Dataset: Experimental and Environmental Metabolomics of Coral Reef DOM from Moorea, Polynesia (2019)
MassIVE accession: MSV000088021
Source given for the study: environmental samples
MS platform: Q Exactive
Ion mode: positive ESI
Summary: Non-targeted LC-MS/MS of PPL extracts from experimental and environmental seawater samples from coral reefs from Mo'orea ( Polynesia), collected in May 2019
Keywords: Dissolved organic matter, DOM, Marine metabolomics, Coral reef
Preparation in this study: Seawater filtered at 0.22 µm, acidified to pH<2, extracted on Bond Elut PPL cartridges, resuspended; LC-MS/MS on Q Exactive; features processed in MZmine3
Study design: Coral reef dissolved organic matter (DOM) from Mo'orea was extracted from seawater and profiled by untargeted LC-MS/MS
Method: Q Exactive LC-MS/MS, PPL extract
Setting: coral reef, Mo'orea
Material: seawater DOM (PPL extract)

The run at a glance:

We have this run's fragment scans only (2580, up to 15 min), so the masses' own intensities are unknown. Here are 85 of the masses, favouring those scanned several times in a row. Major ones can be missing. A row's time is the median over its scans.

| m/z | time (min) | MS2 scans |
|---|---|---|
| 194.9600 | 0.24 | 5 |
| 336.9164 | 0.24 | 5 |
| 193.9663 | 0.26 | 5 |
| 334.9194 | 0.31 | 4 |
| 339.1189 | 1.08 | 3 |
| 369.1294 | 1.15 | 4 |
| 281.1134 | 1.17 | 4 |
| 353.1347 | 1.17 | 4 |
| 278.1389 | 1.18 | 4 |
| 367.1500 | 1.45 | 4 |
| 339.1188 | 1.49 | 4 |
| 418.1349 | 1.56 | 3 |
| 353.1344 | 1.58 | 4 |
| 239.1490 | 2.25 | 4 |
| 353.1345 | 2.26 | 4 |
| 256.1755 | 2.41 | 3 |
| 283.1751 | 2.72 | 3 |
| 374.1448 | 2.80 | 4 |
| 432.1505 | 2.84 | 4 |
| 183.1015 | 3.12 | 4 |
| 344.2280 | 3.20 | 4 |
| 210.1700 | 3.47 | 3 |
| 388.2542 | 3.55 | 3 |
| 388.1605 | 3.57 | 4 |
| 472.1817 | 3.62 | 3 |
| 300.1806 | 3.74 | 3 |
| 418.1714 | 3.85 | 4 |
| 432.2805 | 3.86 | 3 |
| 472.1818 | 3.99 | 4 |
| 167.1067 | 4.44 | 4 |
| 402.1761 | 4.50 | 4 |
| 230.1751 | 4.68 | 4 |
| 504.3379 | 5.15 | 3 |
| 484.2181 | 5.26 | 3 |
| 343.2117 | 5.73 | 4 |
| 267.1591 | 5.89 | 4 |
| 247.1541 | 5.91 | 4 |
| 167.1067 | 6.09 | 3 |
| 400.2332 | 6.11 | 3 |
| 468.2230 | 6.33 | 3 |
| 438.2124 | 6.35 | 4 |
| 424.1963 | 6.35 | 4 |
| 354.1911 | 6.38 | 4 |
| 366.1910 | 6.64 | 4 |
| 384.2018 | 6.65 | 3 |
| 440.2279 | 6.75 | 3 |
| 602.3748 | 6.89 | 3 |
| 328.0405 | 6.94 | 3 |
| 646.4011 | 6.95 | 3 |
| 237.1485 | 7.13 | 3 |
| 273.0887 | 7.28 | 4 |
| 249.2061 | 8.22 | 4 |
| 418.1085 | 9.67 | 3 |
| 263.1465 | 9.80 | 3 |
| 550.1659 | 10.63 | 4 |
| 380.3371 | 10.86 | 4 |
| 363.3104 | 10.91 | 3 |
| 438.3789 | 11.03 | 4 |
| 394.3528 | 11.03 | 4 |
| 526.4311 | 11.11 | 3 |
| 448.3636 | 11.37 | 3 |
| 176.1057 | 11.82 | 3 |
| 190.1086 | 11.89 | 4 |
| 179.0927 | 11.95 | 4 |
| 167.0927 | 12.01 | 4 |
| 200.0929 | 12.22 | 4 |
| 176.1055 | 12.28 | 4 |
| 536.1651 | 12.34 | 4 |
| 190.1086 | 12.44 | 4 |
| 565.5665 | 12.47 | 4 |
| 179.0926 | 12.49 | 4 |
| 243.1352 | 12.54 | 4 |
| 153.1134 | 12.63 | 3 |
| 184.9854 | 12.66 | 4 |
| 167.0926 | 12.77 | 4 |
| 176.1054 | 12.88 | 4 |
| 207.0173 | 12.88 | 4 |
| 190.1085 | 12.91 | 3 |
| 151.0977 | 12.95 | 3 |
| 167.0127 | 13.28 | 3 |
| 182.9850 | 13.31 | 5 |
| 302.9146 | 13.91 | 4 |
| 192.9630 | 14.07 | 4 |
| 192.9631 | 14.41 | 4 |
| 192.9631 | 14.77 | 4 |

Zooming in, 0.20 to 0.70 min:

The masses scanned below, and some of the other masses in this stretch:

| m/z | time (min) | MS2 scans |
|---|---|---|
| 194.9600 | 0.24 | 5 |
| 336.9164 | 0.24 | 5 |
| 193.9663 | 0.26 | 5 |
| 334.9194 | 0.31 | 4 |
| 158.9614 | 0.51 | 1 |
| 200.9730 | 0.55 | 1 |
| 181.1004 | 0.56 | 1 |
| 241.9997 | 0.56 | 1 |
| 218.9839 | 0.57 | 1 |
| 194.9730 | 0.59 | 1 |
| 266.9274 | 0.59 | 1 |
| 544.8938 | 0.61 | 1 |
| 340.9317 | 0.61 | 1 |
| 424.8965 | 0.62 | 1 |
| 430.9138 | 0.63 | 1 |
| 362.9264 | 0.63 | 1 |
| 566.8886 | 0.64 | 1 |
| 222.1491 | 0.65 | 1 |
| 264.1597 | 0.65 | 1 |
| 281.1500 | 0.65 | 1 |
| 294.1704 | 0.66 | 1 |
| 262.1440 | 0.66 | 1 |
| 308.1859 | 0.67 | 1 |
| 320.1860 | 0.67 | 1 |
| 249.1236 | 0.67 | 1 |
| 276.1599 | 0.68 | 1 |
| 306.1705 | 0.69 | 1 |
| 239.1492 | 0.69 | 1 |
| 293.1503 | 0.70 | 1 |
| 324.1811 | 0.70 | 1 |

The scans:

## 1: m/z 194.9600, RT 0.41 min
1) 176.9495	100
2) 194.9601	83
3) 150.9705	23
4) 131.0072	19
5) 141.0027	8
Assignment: Mass differences fit H2O to 176.9495, CO2 to 150.9705.

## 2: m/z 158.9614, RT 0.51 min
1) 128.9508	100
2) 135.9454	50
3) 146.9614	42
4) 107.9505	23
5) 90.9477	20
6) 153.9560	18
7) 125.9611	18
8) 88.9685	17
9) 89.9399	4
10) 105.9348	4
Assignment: Reads as salt cluster ion. Confidence 0.80.

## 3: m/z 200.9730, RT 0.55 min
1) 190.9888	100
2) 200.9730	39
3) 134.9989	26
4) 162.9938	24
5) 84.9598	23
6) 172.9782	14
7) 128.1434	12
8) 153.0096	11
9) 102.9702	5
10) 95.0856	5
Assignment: Reads as calcium adduct ion (CaC8H3NO3+). Confidence 0.93.

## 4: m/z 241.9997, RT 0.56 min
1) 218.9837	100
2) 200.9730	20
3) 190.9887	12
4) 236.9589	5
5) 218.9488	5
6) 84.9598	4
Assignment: Reads as inorganic or metal-containing ion. Confidence 0.80.

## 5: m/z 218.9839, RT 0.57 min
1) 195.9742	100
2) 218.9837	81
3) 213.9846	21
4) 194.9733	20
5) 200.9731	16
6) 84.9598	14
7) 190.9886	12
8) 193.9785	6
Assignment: Reads as inorganic or metal-containing ion. Confidence 0.80.

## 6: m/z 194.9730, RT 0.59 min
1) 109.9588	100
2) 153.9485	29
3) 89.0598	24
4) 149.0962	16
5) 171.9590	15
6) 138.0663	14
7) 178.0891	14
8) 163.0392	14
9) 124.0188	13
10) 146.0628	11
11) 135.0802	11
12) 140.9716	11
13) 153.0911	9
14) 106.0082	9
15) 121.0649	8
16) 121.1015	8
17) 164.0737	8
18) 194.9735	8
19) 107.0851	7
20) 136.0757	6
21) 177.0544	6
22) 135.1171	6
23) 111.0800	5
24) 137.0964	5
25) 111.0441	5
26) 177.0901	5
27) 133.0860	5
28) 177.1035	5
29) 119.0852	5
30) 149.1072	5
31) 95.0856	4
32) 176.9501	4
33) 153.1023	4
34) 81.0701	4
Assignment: Reads as inorganic or metal-containing ion. A better scan would help confirm this. Confidence 0.78.

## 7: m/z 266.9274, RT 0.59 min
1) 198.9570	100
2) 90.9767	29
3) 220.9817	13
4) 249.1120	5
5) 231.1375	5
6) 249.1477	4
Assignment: Reads as inorganic or metal-containing ion. A better scan would help confirm this. Confidence 0.78.

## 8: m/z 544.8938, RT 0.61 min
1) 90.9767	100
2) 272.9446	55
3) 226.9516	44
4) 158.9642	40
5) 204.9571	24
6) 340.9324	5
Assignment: Reads as inorganic or metal-containing ion. Confidence 0.80.

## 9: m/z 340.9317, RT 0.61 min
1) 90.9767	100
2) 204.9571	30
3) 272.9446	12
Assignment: Reads as inorganic or metal-containing ion. Confidence 0.80.

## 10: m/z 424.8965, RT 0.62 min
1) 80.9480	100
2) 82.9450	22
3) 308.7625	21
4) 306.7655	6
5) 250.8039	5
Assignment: Reads as inorganic or metal-containing ion. Confidence 0.80.

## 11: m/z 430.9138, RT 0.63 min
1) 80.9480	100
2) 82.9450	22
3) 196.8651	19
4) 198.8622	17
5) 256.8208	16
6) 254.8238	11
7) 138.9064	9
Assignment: Reads as salt cluster ion. Confidence 0.80.

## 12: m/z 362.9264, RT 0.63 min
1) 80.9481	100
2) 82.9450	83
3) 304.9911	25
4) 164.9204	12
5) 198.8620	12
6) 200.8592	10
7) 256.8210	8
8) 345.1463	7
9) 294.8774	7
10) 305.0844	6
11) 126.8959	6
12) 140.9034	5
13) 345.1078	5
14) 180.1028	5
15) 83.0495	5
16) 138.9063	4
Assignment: Reads as salt cluster ion. A better scan would help confirm this. Confidence 0.78.

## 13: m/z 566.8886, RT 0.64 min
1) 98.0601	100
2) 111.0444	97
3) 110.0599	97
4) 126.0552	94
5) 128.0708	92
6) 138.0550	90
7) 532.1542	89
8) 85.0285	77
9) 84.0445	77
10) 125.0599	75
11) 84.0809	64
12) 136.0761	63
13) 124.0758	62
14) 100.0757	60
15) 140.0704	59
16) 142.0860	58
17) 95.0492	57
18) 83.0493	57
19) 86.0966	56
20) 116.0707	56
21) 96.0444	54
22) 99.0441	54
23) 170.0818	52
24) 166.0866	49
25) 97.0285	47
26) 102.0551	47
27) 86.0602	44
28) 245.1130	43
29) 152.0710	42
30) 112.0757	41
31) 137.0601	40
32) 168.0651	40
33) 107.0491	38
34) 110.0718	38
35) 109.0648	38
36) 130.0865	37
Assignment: Reads as salt cluster ion. A better scan would help confirm this. Confidence 0.78.

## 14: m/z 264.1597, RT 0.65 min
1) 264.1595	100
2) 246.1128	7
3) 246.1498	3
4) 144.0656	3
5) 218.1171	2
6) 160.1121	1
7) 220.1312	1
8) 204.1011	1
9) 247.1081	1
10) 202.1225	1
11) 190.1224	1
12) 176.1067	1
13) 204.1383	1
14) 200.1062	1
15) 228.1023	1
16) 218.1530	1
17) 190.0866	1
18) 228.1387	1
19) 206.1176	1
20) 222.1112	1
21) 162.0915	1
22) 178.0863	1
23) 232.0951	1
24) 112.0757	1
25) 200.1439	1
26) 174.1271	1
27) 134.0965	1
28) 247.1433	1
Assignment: Fragments: 246.1498 C15H20NO2+, 144.0656 C6H10NO3+. Ion formula C15H22NO3+; adduct and structure open. Confidence 0.95.

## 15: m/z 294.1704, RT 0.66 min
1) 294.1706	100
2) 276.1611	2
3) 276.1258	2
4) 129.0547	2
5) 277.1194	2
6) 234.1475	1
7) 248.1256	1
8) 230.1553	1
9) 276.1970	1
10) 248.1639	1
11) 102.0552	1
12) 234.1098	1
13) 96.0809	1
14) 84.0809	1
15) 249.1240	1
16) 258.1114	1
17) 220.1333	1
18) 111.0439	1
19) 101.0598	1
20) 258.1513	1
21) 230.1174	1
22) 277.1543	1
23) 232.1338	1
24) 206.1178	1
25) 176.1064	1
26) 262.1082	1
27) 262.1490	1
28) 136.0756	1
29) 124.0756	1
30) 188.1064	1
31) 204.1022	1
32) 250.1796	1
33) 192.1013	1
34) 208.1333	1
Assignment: Ion formula C16H24NO4+; adduct and structure open. A better scan would help confirm this.

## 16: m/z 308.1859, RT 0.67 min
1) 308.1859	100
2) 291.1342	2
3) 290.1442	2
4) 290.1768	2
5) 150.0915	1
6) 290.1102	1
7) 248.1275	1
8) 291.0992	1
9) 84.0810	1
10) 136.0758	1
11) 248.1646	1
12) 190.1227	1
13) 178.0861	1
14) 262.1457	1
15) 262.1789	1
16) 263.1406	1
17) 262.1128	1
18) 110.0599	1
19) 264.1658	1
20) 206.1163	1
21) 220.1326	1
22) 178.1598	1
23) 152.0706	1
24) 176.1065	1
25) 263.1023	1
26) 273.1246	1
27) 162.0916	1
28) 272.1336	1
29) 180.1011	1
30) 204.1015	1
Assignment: Ion formula C17H26NO4+; adduct and structure open. A better scan would help confirm this.

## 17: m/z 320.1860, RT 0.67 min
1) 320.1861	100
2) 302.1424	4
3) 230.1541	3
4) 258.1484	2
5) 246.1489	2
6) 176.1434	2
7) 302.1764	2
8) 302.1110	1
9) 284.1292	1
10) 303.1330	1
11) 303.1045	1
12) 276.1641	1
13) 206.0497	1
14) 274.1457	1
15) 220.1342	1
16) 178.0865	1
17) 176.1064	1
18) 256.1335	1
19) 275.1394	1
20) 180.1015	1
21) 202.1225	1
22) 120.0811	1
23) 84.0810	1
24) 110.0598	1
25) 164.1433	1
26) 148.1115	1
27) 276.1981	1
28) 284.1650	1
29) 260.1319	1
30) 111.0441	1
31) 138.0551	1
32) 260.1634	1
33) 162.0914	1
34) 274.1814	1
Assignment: Peaks explained: 258.1484 C16H20NO2+, 246.1489 C15H20NO2+, 230.1541 C15H20NO+, 220.1342 C13H18NO2+, 178.0865 C10H12NO2+, 176.1434 C12H18N+. Tentative composition C18H26NO4+. Confidence 0.85.

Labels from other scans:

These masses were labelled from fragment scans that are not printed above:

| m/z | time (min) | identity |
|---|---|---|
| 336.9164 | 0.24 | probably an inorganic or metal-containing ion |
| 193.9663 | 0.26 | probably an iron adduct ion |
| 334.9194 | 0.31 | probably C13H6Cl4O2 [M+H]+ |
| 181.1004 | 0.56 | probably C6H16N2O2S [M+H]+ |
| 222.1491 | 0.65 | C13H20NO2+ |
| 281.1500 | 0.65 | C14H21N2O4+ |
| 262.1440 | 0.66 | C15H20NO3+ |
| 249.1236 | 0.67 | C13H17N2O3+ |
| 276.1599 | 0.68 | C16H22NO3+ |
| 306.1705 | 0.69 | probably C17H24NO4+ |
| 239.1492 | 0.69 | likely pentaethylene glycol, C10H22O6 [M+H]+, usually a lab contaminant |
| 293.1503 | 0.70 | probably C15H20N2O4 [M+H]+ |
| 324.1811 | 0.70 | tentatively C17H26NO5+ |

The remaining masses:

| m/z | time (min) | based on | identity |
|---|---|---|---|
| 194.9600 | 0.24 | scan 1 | unassigned |
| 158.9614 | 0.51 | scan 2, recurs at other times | probably a salt cluster ion (perhaps background, or a peak's tail) |
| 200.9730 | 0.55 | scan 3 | probably a calcium adduct ion |
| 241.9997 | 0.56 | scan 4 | probably an inorganic or metal-containing ion |
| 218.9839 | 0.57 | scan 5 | probably an inorganic or metal-containing ion |
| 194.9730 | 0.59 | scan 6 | probably an inorganic or metal-containing ion |
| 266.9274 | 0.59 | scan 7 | probably an inorganic or metal-containing ion |
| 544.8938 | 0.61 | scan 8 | probably an inorganic or metal-containing ion |
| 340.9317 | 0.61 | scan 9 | probably an inorganic or metal-containing ion |
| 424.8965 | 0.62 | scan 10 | probably an inorganic or metal-containing ion |
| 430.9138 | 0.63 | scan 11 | probably a salt cluster ion |
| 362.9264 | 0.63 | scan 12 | probably a salt cluster ion |
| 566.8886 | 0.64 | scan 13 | probably a salt cluster ion |
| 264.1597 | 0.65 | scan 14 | C15H22NO3+ |
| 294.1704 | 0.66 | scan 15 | probably C16H24NO4+ |
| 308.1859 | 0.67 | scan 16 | probably C17H26NO4+ |
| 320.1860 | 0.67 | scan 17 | tentatively C18H26NO4+ |